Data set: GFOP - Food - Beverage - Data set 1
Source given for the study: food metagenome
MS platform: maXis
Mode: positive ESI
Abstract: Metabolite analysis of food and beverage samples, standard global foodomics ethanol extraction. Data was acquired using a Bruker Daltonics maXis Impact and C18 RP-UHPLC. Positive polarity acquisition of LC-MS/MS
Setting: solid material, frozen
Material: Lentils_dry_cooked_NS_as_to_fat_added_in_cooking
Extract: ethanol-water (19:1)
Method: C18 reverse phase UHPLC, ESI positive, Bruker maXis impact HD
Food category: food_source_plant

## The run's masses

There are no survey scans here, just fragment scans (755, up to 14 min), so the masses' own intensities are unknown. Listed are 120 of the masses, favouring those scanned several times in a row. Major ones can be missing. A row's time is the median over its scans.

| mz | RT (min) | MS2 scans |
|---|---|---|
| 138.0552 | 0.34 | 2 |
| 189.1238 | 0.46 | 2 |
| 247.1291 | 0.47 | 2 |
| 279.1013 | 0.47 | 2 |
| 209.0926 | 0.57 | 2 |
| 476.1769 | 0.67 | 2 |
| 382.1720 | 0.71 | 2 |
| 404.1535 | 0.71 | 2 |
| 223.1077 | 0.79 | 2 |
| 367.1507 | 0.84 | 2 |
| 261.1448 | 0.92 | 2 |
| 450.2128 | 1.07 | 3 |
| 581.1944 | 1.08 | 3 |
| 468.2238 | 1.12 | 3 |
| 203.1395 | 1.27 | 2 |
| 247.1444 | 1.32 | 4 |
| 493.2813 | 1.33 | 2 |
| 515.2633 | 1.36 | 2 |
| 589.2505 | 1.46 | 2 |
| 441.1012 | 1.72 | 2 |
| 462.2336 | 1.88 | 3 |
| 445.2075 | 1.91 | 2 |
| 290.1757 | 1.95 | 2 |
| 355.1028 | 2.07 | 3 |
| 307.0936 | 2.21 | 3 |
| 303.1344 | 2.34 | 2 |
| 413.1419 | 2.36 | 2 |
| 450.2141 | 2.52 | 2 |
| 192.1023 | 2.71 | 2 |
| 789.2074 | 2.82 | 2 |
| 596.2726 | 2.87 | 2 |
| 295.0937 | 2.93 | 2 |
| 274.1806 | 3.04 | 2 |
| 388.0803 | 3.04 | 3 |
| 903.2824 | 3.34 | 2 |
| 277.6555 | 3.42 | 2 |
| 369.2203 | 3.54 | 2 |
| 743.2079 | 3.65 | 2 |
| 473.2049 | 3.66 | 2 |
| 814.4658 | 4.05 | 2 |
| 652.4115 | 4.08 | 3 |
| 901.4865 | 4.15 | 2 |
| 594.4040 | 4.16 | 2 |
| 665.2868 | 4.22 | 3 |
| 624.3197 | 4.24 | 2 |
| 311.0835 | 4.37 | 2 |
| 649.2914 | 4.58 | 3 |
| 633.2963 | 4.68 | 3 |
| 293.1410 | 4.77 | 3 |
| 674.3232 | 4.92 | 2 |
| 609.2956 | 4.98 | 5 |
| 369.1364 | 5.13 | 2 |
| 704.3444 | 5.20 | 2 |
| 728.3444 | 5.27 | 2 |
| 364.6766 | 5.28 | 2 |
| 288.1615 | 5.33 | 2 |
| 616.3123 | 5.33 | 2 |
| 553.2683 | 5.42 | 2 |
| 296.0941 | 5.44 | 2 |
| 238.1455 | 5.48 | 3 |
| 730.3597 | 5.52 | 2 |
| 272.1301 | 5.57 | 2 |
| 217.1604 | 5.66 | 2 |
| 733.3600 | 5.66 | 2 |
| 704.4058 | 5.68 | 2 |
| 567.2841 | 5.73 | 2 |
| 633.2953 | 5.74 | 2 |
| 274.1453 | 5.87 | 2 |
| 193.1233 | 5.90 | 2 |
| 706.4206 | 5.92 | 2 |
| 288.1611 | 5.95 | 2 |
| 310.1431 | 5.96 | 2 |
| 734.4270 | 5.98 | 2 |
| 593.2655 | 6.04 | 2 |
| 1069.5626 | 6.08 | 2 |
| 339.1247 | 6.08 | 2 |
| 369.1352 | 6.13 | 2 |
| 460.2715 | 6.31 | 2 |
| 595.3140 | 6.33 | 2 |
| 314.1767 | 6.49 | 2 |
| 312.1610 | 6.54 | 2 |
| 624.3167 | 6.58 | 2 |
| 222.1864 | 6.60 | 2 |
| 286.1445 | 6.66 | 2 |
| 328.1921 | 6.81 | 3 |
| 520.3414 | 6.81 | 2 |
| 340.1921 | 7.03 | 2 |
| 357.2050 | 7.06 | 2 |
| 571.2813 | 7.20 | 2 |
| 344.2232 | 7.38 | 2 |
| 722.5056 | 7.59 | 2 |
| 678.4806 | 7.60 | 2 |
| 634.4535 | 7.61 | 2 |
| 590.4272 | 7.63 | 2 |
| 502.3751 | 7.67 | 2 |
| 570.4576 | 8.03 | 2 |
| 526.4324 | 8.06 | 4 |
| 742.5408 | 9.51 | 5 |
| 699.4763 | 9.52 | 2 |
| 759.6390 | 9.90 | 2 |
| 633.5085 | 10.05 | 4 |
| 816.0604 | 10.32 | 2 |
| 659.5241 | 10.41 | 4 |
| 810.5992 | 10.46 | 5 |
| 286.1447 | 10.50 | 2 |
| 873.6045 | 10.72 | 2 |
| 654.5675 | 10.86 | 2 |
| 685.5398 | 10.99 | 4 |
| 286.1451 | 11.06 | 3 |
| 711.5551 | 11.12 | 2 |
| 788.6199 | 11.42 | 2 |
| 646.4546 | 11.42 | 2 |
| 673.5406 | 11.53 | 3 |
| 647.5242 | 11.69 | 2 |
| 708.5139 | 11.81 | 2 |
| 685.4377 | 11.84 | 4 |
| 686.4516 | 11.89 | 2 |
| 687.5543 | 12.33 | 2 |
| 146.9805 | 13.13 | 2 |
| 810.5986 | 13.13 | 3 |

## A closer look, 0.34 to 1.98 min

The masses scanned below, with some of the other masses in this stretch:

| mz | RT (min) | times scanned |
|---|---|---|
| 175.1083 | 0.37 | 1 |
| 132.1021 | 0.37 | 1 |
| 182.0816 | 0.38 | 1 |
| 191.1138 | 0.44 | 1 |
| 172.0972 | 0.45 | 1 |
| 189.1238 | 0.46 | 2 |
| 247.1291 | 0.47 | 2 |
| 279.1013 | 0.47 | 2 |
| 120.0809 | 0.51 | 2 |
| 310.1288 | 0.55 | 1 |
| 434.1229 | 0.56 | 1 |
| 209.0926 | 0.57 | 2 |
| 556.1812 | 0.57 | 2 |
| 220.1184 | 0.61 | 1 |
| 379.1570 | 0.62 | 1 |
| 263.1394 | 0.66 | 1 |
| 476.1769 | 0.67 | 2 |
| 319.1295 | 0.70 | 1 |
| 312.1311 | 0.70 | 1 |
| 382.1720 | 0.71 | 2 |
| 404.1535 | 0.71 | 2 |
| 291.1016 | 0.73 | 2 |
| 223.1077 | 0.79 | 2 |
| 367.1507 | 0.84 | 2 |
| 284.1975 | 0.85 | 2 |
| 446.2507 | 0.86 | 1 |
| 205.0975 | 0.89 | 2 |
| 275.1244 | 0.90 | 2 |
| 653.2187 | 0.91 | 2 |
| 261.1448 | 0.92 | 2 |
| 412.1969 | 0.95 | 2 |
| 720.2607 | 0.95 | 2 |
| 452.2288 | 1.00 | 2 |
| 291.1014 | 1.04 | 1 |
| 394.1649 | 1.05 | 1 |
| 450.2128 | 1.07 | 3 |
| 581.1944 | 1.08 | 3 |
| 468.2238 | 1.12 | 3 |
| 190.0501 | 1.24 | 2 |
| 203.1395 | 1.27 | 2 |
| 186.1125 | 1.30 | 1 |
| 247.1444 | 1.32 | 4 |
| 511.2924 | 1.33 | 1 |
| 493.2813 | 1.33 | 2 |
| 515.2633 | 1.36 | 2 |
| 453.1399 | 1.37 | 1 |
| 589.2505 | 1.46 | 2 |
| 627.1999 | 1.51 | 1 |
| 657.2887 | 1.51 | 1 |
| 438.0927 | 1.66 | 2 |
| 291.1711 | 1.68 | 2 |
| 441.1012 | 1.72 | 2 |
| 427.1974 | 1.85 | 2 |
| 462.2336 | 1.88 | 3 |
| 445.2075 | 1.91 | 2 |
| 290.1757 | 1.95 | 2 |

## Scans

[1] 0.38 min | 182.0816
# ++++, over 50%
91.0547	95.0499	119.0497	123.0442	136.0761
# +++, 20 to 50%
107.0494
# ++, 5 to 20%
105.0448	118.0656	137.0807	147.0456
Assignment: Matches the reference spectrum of Tyrosine. Formula C9H11NO3, ion [M+H]+, structure NC(Cc1ccc(O)cc1)C(=O)O. Class: Organic acids and derivatives / Carboxylic acids and derivatives.
Peak formulas, by exact mass:
91.0547: C7H7+ benzyl/tropylium
95.0499: C6H7O+ from *c1ccc(O)cc1
107.0494: C7H7O+ hydroxybenzyl
118.0656: C8H8N+ (loss of CH2O2 + H2O)
119.0497: C8H7O+ (loss of CH5NO2)
123.0442: C7H7O2+ (loss of C2H5NO)
136.0761: C8H10NO+ tyrosine immonium
147.0456: C9H7O2+ (loss of H2O + NH3)

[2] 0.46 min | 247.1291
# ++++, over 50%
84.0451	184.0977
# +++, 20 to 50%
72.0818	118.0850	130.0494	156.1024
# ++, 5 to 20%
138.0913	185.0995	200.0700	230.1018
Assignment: Tentatively gamma-glutamylvaline, CC(C)C(NC(=O)CCC(N)C(=O)O)C(=O)O (C10H18N2O5, [M+H]+). Class: Carboxylic acids and derivatives.
Peak formulas, by exact mass:
72.0818: C4H10N+ (loss of C6H9NO5)
84.0451: C4H6NO+ (loss of C6H13NO4)
118.0850: C5H12NO2+ (loss of C5H7NO3)
130.0494: C5H8NO3+ (loss of C5H11NO2)
138.0913: C8H12NO+ (loss of C2H7NO4)
156.1024: C8H14NO2+ (loss of C2H5NO3)
184.0977: C9H14NO3+ (loss of CH5NO2)
230.1018: C10H16NO5+ (loss of NH3)
Ranked candidates for C10H18N2O5 [M+H]+:
gamma-glutamylvaline, CC(C)C(NC(=O)CCC(N)C(=O)O)C(=O)O 0.55
2-amino-5-[[(1S)-1-carboxybutyl]amino]-5-oxopentanoic acid, CCCC(NC(=O)CCC(N)C(=O)O)C(=O)O 0.04
H-glu-val-oh, CC(C)C(NC(=O)C(N)CCC(=O)O)C(=O)O 0.03
other 0.38

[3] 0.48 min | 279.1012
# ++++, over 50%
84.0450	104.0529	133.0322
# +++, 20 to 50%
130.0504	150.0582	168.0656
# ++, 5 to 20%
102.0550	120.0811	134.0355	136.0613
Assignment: Level 3: C10H18N2O5S | [M+H]+ | gamma-Glutamylmethionine or isomer | CSCCC(N=C(O)CCC(N)C(=O)O)C(=O)O. (Organic acids and derivatives > Carboxylic acids and derivatives).
Peak formulas, by exact mass:
84.0450: C4H6NO+ (loss of C6H13NO4S)
102.0550: C4H8NO2+ (loss of C6H11NO3S)
104.0529: C4H10NS+ (loss of C6H9NO5)
130.0504: C5H8NO3+ (loss of C5H11NO2S)
133.0322: C5H9O2S+ (loss of C5H10N2O3)
150.0582: C5H12NO2S+ (loss of C5H7NO3)
168.0656: C8H10NO3+

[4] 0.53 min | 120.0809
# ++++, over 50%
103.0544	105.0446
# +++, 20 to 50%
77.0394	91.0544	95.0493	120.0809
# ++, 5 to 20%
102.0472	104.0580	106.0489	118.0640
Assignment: The ion is C8H10N+. May be an in-source fragment.
Peak formulas, by exact mass:
77.0394: C6H5+ (loss of C2H5N)
91.0544: C7H7+ (loss of CH3N)
103.0544: C8H7+ (loss of NH3)
120.0809: C8H10N+ precursor

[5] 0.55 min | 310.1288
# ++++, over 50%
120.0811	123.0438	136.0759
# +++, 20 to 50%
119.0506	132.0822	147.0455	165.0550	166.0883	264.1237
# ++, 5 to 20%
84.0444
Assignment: The ion is C15H20NO6+. Class: Carboxylic acids and derivatives.
Peak formulas, by exact mass:
84.0444: C4H6NO+
119.0506: C8H7O+ (loss of C7H13NO5)
120.0811: C8H10N+ (loss of C7H10O6)
123.0438: C7H7O2+ (loss of C8H13NO4)
132.0822: C9H10N+ (loss of C6H10O6)
136.0759: C8H10NO+ (loss of C7H10O5)
147.0455: C9H7O2+ (loss of C6H13NO4)
165.0550: C9H9O3+ (loss of C6H11NO3)
166.0883: C9H12NO2+ (loss of C6H8O4)
264.1237: C14H18NO4+ (loss of CH2O2)
Ranked candidates for C15H21NO7 [M+H-H2O]+:
O=CC(NC(Cc1ccccc1)C(=O)O)C(O)C(O)C(O)CO 0.27
other 0.73

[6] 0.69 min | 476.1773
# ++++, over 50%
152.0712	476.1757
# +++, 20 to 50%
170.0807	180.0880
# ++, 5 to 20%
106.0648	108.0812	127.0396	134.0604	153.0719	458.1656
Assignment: [M+H]+ of C20H29NO12; a weak lead is Cc1ncc(COC2OC(COC(=O)CC(C)(O)CC(=O)O)C(O)C(O)C2O)c(CO)c1O or something close to it.
Peak formulas, by exact mass:
106.0648: C7H8N+
108.0812: C7H10N+
127.0396: C6H7O3+
134.0604: C8H8NO+
152.0712: C8H10NO2+
170.0807: C8H12NO3+
180.0880: C6H14NO5+
458.1656: C20H28NO11+ (loss of H2O)
476.1757: C20H30NO12+ precursor
Ranked candidates for C20H29NO12 [M+H]+:
Cc1ncc(COC2OC(COC(=O)CC(C)(O)CC(=O)O)C(O)C(O)C2O)c(CO)c1O 0.23
other 0.77

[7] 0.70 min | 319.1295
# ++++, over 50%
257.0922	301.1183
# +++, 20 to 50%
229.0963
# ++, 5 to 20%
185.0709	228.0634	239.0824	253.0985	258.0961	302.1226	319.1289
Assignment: Ion C16H19N2O5+, likely [M+H]+ of C16H18N2O5; structure open.
Peak formulas, by exact mass:
185.0709: C11H9N2O+ (loss of C5H10O4)
229.0963: C13H13N2O2+ (loss of C3H6O3)
239.0824: C14H11N2O2+
253.0985: C15H13N2O2+
257.0922: C14H13N2O3+ (loss of C2H6O2)
301.1183: C16H17N2O4+ (loss of H2O)
319.1289: C16H19N2O5+ precursor

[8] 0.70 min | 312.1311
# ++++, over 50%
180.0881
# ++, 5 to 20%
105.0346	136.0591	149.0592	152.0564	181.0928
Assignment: [M+H]+ of C12H17N5O5; a weak lead is N2,N2-Dimethylguanosine, CN(C)c1nc2c(ncn2C2OC(CO)C(O)C2O)c(=O)[nH]1 or something close to it.
Peak formulas, by exact mass:
105.0346: C7H5O+
149.0592: C9H9O2+ (loss of C3H9N5O3)
180.0881: C7H10N5O+ (loss of C5H8O4)
Ranked candidates for C12H17N5O5 [M+H]+:
N2,N2-Dimethylguanosine, CN(C)c1nc2c(ncn2C2OC(CO)C(O)C2O)c(=O)[nH]1 0.48
other 0.52

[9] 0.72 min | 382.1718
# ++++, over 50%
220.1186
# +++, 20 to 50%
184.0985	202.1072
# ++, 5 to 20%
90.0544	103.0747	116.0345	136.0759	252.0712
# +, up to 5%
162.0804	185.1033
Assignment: [M+H]+ of C15H27NO10; a weak lead is CC(C)(COC1OC(CO)C(O)C(O)C1O)C(O)C(=O)NCCC(=O)O or something close to it. Class: Fatty Acyls.
Peak formulas, by exact mass:
90.0544: C3H8NO2+
103.0747: C5H11O2+
116.0345: C4H6NO3+
136.0759: C8H10NO+
184.0985: C9H14NO3+ (loss of C6H14O7)
202.1072: C9H16NO4+ (loss of C6H12O6)
220.1186: C9H18NO5+ (loss of C6H10O5)
252.0712: C8H14NO8+ (loss of C7H14O2)
Ranked candidates for C15H27NO10 [M+H]+:
CC(C)(COC1OC(CO)C(O)C(O)C1O)C(O)C(=O)NCCC(=O)O 0.24
other 0.76

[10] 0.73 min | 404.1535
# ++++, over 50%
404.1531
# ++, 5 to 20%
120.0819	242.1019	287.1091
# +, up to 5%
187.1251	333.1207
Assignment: Comes out with scan 9, and the two masses fit one molecule, C15H27NO10, as [M+H]+ there and [M+Na]+ here. So this ion is probably C15H27NNaO10+.
Peak formulas, by exact mass:
120.0819: C8H10N+
242.1019: C9H17NNaO5+ (loss of C6H10O5)
287.1091: C11H20NaO7+ (loss of C4H7NO3)
404.1531: C15H27NNaO10+ precursor
Ranked candidates for C15H27NO10 [M+Na]+:
CC(C)(COC1OC(CO)C(O)C(O)C1O)C(O)C(=O)NCCC(=O)O 0.15
other 0.85

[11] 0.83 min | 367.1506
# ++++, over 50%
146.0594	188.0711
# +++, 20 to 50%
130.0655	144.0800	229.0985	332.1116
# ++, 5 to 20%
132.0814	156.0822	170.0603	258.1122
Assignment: [M+H]+ of C17H22N2O7. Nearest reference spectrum 1-beta-D-Glucopyranosyl-L-tryptophan, NC(Cc1cn(C2OC(CO)C(O)C(O)C2O)c2ccccc12)C(=O)O; the fit is partial, so an isomer is as likely. Belongs to Nucleosides, nucleotides, and analogues / Nucleoside and nucleotide analogues.
Peak formulas, by exact mass:
130.0655: C9H8N+
132.0814: C9H10N+
144.0800: C10H10N+
146.0594: C9H8NO+
156.0822: C11H10N+
170.0603: C11H8NO+ (loss of C6H15NO6)
188.0711: C11H10NO2+ (loss of C6H13NO5)
229.0985: C13H13N2O2+ (loss of C4H10O5)
258.1122: C15H16NO3+ (loss of C2H7NO4)
332.1116: C17H18NO6+ (loss of H2O + NH3)

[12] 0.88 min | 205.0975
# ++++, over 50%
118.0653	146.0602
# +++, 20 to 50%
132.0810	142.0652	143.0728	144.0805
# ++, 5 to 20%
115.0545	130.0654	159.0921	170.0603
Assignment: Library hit: Tryptophan; C11H12N2O2; [M+H]+; NC(Cc1c[nH]c2ccccc12)C(=O)O. Compound class: Organoheterocyclic compounds / Indoles and derivatives.
Peak formulas, by exact mass:
115.0545: C9H7+ (loss of C2H6N2O2)
118.0653: C8H8N+ from *c1c[nH]c2ccccc12
130.0654: C9H8N+ indolylmethyl (quinolinium)
132.0810: C9H10N+ from *Cc1c[nH]c2ccccc12
142.0652: C10H8N+ (loss of CH5NO2)
144.0805: C10H10N+ (loss of CH3NO2)
146.0602: C9H8NO+ (loss of C2H5NO)
159.0921: C10H11N2+ tryptophan immonium
170.0603: C11H8NO+ (loss of H2O + NH3)

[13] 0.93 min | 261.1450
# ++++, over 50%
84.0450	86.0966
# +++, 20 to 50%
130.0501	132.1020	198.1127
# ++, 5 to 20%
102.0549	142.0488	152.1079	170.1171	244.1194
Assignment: C11H20N2O5, seen as [M+H]+. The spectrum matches gamma-Glutamylleucine, O=C(O)C(N)CCC(=O)NC(CC(C)C)C(=O)O (MSI level 2). Regioisomers cannot be ruled out by MS2. (Organic acids and derivatives > Carboxylic acids and derivatives).
Peak formulas, by exact mass:
84.0450: C4H6NO+ (loss of C7H15NO4)
86.0966: C5H12N+ (loss of C6H9NO5)
130.0501: C5H8NO3+ (loss of C6H13NO2)
132.1020: C6H14NO2+ (loss of C5H7NO3)
142.0488: C6H8NO3+ (loss of C5H13NO2)
152.1079: C9H14NO+ (loss of C2H7NO4)
170.1171: C9H16NO2+ (loss of C2H5NO3)
198.1127: C10H16NO3+ (loss of CH5NO2)

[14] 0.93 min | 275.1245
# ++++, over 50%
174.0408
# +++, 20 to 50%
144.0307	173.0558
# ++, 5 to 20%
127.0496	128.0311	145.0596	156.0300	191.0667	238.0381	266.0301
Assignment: Ion C11H19N2O6+, likely [M+H]+ of C11H18N2O6; structure open.
Peak formulas, by exact mass:
127.0496: C5H7N2O2+ (loss of C6H12O4)
144.0307: C5H6NO4+ (loss of C6H13NO2)
145.0596: C5H9N2O3+ (loss of C6H10O3)
156.0300: C6H6NO4+ (loss of C5H13NO2)
173.0558: C6H9N2O4+ (loss of C5H10O2)
174.0408: C6H8NO5+ (loss of C5H11NO)
191.0667: C6H11N2O5+ (loss of C5H8O)

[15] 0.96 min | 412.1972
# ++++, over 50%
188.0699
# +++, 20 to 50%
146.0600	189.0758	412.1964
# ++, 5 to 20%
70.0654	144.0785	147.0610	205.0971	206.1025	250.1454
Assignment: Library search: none. Formula: undetermined. Losses from the precursor: C6H10O5 to 250.1454. Fragments with one fitting formula: 70.0654 C4H8N+.

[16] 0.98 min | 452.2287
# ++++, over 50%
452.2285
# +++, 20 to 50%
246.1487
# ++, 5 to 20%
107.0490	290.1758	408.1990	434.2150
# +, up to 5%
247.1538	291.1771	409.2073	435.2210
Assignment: Ion C23H34NO8+, likely [M+H]+ of C23H33NO8; structure open.
Peak formulas, by exact mass:
107.0490: C7H7O+
246.1487: C15H20NO2+
290.1758: C17H24NO3+ (loss of C6H10O5)
408.1990: C21H30NO7+ (loss of C2H4O)
434.2150: C23H32NO7+ (loss of H2O)
452.2285: C23H34NO8+ precursor

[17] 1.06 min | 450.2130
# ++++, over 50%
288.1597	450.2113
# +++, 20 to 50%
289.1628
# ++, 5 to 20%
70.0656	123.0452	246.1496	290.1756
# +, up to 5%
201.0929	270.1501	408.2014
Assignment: Ion C23H32NO8+, likely [M+H]+ of C23H31NO8; structure open.
Peak formulas, by exact mass:
70.0656: C4H8N+
123.0452: C7H7O2+
201.0929: C13H13O2+
246.1496: C15H20NO2+
270.1501: C17H20NO2+ (loss of C6H12O6)
288.1597: C17H22NO3+ (loss of C6H10O5)
290.1756: C17H24NO3+ (loss of C6H8O5)
408.2014: C21H30NO7+ (loss of C2H2O)
450.2113: C23H32NO8+ precursor

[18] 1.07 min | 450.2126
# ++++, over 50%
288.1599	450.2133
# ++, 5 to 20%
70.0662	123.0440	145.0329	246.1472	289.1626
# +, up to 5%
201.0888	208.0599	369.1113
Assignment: Ion C23H32NO8+, likely [M+H]+ of C23H31NO8; structure open.
Peak formulas, by exact mass:
70.0662: C4H8N+
123.0440: C7H7O2+
208.0599: C10H10NO4+
288.1599: C17H22NO3+ (loss of C6H10O5)
450.2133: C23H32NO8+ precursor

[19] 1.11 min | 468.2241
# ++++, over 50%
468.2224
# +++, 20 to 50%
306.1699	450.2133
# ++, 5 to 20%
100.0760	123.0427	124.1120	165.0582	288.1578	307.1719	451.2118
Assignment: Best ion formula, uncertain: C23H34NO9+.
Peak formulas, by exact mass:
100.0760: C5H10NO+
123.0427: C7H7O2+
124.1120: C8H14N+
306.1699: C17H24NO4+ (loss of C6H10O5)
450.2133: C23H32NO8+ (loss of H2O)
468.2224: C23H34NO9+ precursor

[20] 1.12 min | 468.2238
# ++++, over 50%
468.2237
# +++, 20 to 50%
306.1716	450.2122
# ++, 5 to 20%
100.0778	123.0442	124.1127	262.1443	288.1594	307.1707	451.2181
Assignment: Best ion formula, uncertain: C23H34NO9+.
Peak formulas, by exact mass:
100.0778: C5H10NO+
123.0442: C7H7O2+
124.1127: C8H14N+
262.1443: C15H20NO3+
288.1594: C17H22NO3+ (loss of C6H12O6)
306.1716: C17H24NO4+ (loss of C6H10O5)
307.1707: C21H23O2+
450.2122: C23H32NO8+ (loss of H2O)
468.2237: C23H34NO9+ precursor

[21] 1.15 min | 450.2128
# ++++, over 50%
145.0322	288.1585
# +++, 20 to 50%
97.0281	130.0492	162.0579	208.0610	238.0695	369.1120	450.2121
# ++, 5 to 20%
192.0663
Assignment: Ion C23H32NO8+, likely [M+H]+ of C23H31NO8; structure open. A better scan would help confirm this.
Peak formulas, by exact mass:
97.0281: C5H5O2+
130.0492: C5H8NO3+
192.0663: C10H10NO3+
208.0610: C10H10NO4+
288.1585: C17H22NO3+ (loss of C6H10O5)
450.2121: C23H32NO8+ precursor

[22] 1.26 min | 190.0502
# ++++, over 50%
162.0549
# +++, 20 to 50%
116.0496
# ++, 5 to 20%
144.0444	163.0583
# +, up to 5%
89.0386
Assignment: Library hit: Kynurenic acid; C10H7NO3; [M+H]+; O=C(O)c1cc(=O)c2ccccc2[nH]1. Compound class: Organoheterocyclic compounds / Quinolines and derivatives.
Peak formulas, by exact mass:
89.0386: C7H5+ (loss of C3H3NO3)
116.0496: C8H6N+ (loss of C2H2O3)
144.0444: C9H6NO+ (loss of CH2O2)
162.0549: C9H8NO2+ (loss of CO)

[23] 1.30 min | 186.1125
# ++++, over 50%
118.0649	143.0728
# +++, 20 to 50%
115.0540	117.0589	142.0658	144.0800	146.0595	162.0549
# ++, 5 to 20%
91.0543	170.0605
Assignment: Best ion formula, uncertain: C9H16NO3+. Some main peaks are unassigned, so the spectrum may be mixed.

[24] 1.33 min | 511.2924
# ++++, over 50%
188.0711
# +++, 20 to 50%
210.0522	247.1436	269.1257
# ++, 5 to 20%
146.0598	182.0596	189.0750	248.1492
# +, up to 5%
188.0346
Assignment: The ion is C28H39N4O5+. This ion alone may not settle the call.
Peak formulas, by exact mass:
146.0598: C9H8NO+
182.0596: C12H8NO+
188.0346: C10H6NO3+
188.0711: C11H10NO2+
210.0522: C8H8N3O4+
269.1257: C11H17N4O4+

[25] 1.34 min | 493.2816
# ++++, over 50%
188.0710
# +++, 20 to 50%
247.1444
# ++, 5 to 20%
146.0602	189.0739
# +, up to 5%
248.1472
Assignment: The ion is C28H37N4O4+.
Peak formulas, by exact mass:
146.0602: C9H8NO+
188.0710: C11H10NO2+
247.1444: C14H19N2O2+

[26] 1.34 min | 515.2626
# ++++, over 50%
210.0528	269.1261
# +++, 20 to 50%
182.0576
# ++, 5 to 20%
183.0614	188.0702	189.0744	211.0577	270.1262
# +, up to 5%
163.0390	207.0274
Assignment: Best ion formula, uncertain: C28H36N4NaO4+.
Peak formulas, by exact mass:
189.0744: C7H10N4NaO+

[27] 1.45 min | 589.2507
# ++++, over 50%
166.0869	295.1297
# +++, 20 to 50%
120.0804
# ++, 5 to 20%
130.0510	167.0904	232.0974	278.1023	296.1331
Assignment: The ion is C28H37N4O10+. Class: Carboxylic acids and derivatives.
Peak formulas, by exact mass:
120.0804: C8H10N+
130.0510: C5H8NO3+
166.0869: C9H12NO2+
232.0974: C13H14NO3+
295.1297: C14H19N2O5+

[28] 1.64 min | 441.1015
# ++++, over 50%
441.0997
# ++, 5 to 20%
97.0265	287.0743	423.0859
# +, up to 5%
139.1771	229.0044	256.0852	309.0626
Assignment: Best ion formula, uncertain: C15H25N2O9S2+. This ion alone may not settle the call.
Peak formulas, by exact mass:
309.0626: C11H17O8S+ (loss of C4H8N2OS)
423.0859: C15H23N2O8S2+ (loss of H2O)
441.0997: C15H25N2O9S2+ precursor

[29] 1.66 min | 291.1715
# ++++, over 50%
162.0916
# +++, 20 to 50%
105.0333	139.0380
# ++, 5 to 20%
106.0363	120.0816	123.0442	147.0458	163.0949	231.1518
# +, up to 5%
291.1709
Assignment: Best ion formula, uncertain: C16H23N2O3+.
Peak formulas, by exact mass:
105.0333: C7H5O+ (loss of C9H18N2O2)
120.0816: C8H10N+ (loss of C8H13NO3)
123.0442: C7H7O2+ (loss of C9H16N2O)
139.0380: C7H7O3+ (loss of C9H16N2)
147.0458: C9H7O2+ (loss of C7H16N2O)
162.0916: C10H12NO+ (loss of C6H11NO2)
231.1518: C14H19N2O+ (loss of C2H4O2)
291.1709: C16H23N2O3+ precursor

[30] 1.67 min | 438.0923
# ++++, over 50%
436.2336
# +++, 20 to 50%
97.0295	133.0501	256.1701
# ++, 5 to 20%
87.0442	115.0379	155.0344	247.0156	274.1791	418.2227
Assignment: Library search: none. Formula: undetermined. Fragments with one fitting formula: 87.0442 C4H7O2+.

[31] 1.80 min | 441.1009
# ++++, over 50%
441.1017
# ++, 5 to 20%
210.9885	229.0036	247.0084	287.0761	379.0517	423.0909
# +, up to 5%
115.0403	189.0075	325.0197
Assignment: Best ion formula, uncertain: C15H25N2O9S2+. A better scan would help confirm this.
Peak formulas, by exact mass:
115.0403: C5H7O3+
189.0075: C3H9O7S+
229.0036: C5H9O8S+
379.0517: C14H19O8S2+ (loss of CH6N2O)
423.0909: C15H23N2O8S2+ (loss of H2O)
441.1017: C15H25N2O9S2+ precursor
Ranked candidates for C15H21NO9S2 [M+NH4]+:
Gluconasturtiin, O=S(=O)(O)ON=C(CCc1ccccc1)SC1OC(CO)C(O)C(O)C1O 0.14
O=S(=O)(O)OC(CCc1ccccc1)=NSC1OC(CO)C(O)C(O)C1O 0.04
other 0.82

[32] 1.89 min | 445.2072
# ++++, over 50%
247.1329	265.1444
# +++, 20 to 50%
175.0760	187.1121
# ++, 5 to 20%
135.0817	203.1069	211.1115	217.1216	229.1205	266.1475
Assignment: C21H32O10, [M+H]+: CC(C=CC1(O)C2(C)COC1(C)CC(OC1OC(CO)C(O)C(O)C1O)C2)=CC(=O)O or an isomer (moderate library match). (Lipids and lipid-like molecules > Prenol lipids).
Peak formulas, by exact mass:
135.0817: C9H11O+
175.0760: C11H11O2+
187.1121: C13H15O+
211.1115: C15H15O+
217.1216: C14H17O2+
229.1205: C15H17O2+
247.1329: C15H19O3+ (loss of C6H14O7)
265.1444: C15H21O4+ (loss of C6H12O6)

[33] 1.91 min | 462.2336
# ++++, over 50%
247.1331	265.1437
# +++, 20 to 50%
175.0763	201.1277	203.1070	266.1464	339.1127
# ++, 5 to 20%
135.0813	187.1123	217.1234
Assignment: Comes out with scan 32, and the two masses fit one molecule, C21H32O10, as [M+H]+ there and [M+NH4]+ here. That would make the ion C21H36NO10+.
Peak formulas, by exact mass:
135.0813: C9H11O+
175.0763: C11H11O2+
187.1123: C13H15O+
201.1277: C14H17O+
203.1070: C13H15O2+
217.1234: C14H17O2+
247.1331: C15H19O3+
265.1437: C15H21O4+ (loss of C6H15NO6)
Ranked candidates for C21H32O10 [M+NH4]+:
dihydrophaseic acid 4-O-glucoside, CC(C=CC1(O)C2(C)COC1(C)CC(OC1OC(CO)C(O)C(O)C1O)C2)=CC(=O)O 0.27
CC1C2(OC3OC(CO)C(O)C(O)C3O)CC34CC(=O)OC3(CC(O)C4C)C1(C)CO2 0.05
other 0.68

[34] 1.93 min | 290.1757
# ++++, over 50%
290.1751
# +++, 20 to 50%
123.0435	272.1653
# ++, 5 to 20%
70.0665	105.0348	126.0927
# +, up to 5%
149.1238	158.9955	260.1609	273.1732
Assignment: Best ion formula, uncertain: C17H24NO3+.
Peak formulas, by exact mass:
70.0665: C4H8N+
105.0348: C7H5O+ (loss of C10H19NO2)
123.0435: C7H7O2+ (loss of C10H17NO)
126.0927: C7H12NO+ (loss of C10H12O2)
272.1653: C17H22NO2+ (loss of H2O)
290.1751: C17H24NO3+ precursor

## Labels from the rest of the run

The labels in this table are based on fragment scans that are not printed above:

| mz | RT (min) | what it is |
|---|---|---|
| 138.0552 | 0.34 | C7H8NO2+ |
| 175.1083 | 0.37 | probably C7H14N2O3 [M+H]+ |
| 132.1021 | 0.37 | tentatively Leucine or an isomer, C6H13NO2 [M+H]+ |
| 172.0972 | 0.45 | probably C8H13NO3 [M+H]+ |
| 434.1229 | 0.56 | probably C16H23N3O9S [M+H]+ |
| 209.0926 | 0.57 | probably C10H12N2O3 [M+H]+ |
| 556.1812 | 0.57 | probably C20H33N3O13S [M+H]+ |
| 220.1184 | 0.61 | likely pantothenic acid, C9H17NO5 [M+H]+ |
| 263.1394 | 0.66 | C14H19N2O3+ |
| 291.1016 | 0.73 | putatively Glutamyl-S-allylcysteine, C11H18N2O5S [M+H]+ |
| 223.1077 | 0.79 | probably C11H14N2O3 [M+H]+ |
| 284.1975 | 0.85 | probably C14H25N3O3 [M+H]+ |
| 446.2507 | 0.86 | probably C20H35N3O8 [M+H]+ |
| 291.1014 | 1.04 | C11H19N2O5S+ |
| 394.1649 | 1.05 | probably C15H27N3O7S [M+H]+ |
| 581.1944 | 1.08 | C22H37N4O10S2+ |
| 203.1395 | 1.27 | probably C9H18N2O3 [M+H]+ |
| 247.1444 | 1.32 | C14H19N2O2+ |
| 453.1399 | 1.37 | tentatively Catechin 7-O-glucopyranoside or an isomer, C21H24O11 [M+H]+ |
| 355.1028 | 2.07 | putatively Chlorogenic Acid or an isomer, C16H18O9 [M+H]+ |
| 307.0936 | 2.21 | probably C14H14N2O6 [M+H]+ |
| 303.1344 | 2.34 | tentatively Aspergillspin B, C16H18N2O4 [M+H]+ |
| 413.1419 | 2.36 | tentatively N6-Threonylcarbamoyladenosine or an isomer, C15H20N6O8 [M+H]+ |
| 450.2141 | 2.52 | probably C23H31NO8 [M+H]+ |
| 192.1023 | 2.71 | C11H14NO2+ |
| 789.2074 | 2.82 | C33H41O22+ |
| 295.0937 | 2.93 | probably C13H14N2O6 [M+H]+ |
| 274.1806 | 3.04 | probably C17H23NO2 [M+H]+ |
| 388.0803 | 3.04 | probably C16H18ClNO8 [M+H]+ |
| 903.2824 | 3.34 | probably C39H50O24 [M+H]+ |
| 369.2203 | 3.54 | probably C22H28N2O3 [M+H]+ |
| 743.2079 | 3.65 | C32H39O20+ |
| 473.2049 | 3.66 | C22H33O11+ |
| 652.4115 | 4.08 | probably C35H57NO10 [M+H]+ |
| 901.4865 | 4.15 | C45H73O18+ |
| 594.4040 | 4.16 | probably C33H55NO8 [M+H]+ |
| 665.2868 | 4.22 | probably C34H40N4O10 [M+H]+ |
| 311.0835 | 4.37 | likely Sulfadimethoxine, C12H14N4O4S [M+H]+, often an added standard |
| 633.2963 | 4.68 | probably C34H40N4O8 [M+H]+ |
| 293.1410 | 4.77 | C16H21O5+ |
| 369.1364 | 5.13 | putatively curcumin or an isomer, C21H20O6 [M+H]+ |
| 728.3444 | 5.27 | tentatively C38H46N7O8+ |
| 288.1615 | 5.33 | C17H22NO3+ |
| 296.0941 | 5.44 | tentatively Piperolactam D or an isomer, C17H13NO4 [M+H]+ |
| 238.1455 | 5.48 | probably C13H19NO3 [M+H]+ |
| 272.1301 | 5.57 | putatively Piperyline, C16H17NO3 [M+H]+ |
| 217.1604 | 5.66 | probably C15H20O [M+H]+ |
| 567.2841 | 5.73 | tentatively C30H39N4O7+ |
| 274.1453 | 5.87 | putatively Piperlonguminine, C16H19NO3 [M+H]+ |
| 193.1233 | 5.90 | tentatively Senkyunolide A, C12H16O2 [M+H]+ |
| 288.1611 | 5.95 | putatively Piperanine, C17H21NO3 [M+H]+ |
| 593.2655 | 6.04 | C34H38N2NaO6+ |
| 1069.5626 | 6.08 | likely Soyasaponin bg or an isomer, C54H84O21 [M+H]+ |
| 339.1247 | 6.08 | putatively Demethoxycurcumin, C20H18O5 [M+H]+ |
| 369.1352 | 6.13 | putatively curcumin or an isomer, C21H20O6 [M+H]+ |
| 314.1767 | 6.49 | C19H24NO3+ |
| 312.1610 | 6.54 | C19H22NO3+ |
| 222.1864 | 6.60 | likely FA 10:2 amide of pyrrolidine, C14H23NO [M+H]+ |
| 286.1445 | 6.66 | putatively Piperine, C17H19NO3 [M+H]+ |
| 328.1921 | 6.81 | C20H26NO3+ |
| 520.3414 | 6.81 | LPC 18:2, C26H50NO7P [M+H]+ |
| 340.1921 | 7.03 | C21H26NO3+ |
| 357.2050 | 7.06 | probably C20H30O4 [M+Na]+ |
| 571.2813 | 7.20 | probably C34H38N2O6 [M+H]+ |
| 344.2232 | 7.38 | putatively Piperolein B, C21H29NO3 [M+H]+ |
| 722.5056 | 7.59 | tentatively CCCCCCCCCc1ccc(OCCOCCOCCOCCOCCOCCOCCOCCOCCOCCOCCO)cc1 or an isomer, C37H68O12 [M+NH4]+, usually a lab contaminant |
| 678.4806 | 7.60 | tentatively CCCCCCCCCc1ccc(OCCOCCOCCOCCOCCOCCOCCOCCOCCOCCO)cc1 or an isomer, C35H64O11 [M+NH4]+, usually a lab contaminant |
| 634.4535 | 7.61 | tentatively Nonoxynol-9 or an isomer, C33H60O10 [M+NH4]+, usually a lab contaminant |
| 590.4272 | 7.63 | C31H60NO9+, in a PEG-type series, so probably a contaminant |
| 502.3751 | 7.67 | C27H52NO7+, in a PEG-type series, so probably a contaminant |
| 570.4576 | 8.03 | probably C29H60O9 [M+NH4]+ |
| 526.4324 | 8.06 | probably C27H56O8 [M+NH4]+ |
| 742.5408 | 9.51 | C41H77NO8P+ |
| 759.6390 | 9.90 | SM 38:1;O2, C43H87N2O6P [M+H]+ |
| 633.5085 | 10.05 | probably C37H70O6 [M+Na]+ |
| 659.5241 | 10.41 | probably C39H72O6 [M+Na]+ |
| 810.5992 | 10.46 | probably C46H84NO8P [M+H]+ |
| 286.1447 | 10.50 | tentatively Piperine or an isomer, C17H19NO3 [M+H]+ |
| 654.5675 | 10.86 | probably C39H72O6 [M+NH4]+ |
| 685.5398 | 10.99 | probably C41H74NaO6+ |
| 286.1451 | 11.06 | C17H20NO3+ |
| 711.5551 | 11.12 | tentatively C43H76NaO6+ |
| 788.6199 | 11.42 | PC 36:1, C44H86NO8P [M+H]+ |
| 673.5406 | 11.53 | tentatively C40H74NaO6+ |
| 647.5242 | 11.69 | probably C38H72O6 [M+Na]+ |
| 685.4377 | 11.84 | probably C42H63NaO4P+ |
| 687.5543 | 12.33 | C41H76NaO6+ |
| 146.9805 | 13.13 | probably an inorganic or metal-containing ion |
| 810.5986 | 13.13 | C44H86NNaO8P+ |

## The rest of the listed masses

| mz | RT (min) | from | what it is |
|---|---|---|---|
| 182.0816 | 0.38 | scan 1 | putatively Tyrosine, C9H11NO3 [M+H]+ |
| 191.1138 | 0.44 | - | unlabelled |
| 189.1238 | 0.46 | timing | probably [M+NH4]+ of the molecule that gives 172.0972 (C8H13NO3) |
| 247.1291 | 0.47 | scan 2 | tentatively gamma-glutamylvaline, C10H18N2O5 [M+H]+ |
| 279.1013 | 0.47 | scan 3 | tentatively gamma-Glutamylmethionine or an isomer, C10H18N2O5S [M+H]+ |
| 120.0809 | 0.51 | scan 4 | C8H10N+ |
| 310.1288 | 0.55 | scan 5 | C15H20NO6+ |
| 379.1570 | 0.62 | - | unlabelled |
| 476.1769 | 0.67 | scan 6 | tentatively Cc1ncc(COC2OC(COC(=O)CC(C)(O)CC(=O)O)C(O)C(O)C2O)c(CO)c1O or an isomer, C20H29NO12 [M+H]+ |
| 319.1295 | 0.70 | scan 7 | probably C16H18N2O5 [M+H]+ |
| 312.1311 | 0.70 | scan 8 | tentatively N2,N2-Dimethylguanosine or an isomer, C12H17N5O5 [M+H]+ |
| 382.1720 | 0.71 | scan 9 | tentatively CC(C)(COC1OC(CO)C(O)C(O)C1O)C(O)C(=O)NCCC(=O)O or an isomer, C15H27NO10 [M+H]+ |
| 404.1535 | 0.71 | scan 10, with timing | probably [M+Na]+ of the molecule that gives 382.1720 (C15H27NO10) |
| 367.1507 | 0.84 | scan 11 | tentatively 1-beta-D-Glucopyranosyl-L-tryptophan or an isomer, C17H22N2O7 [M+H]+ |
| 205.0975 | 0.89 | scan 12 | putatively Tryptophan, C11H12N2O2 [M+H]+ |
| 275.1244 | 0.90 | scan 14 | probably C11H18N2O6 [M+H]+ |
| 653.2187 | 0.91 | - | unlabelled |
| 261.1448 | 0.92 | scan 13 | putatively gamma-Glutamylleucine or an isomer, C11H20N2O5 [M+H]+ |
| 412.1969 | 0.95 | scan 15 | unlabelled |
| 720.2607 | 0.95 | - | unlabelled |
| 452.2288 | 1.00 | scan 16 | probably C23H33NO8 [M+H]+ |
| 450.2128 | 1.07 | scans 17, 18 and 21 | probably C23H31NO8 [M+H]+ |
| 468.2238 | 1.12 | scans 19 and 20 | tentatively C23H34NO9+ |
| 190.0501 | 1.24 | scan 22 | putatively Kynurenic acid, C10H7NO3 [M+H]+ |
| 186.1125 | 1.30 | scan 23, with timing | probably [M+H-NH3]+ of the molecule that gives 203.1395 (C9H18N2O3) |
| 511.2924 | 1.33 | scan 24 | probably C28H39N4O5+ |
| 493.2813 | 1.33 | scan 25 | C28H37N4O4+ |
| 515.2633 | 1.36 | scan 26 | tentatively C28H36N4NaO4+ |
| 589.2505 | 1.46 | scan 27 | C28H37N4O10+ |
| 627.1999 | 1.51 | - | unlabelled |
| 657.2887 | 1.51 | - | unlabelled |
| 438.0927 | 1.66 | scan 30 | unlabelled |
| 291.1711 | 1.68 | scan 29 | tentatively C16H23N2O3+ |
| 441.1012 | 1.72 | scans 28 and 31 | tentatively C15H25N2O9S2+ |
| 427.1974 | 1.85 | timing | probably [M+H-H2O]+ of the molecule that gives 445.2075 (C21H32O10) |
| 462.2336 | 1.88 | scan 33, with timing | probably [M+NH4]+ of the molecule that gives 445.2075 (C21H32O10) |
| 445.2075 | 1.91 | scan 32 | tentatively CC(C=CC1(O)C2(C)COC1(C)CC(OC1OC(CO)C(O)C(O)C1O)C2)=CC(=O)O or an isomer, C21H32O10 [M+H]+ |
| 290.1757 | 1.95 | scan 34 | tentatively C17H24NO3+ |
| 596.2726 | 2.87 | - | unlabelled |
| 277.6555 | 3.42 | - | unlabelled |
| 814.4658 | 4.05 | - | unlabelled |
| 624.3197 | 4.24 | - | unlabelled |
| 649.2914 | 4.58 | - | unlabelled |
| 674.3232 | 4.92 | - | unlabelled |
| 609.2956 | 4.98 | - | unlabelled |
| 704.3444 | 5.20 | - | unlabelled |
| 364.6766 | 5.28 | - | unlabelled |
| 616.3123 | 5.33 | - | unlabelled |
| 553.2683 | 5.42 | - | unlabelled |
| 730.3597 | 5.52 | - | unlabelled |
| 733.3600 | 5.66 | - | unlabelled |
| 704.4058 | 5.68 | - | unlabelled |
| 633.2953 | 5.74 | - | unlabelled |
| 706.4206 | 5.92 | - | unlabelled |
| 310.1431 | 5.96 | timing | probably [M+Na]+ of the molecule that gives 288.1611 (putatively Piperanine) |
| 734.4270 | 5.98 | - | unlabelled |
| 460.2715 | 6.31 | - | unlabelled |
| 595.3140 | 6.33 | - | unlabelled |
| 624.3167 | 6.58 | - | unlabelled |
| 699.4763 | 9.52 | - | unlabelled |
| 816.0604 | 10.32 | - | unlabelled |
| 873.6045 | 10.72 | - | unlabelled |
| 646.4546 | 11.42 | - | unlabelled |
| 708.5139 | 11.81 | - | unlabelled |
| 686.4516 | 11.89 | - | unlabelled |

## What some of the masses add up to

- At 0.45 min, 2 masses probably come from one molecule, C8H13NO3: 172.0972 [M+H]+ and 189.1238 [M+NH4]+.
- At 0.71 min, 2 masses probably come from one molecule, tentatively CC(C)(COC1OC(CO)C(O)C(O)C1O)C(O)C(=O)NCCC(=O)O or an isomer (C15H27NO10): 382.1720 [M+H]+ and 404.1535 [M+Na]+.
- At 1.27 min, 2 masses probably come from one molecule, C9H18N2O3: 203.1395 [M+H]+ and 186.1125 [M+H-NH3]+.
- At 1.91 min, 3 masses probably come from one molecule, tentatively CC(C=CC1(O)C2(C)COC1(C)CC(OC1OC(CO)C(O)C(O)C1O)C2)=CC(=O)O or an isomer (C21H32O10): 445.2075 [M+H]+, 462.2336 [M+NH4]+ and 427.1974 [M+H-H2O]+.
- At 5.95 min, 2 masses probably come from one molecule, putatively Piperanine (C17H21NO3): 288.1611 [M+H]+ and 310.1431 [M+Na]+.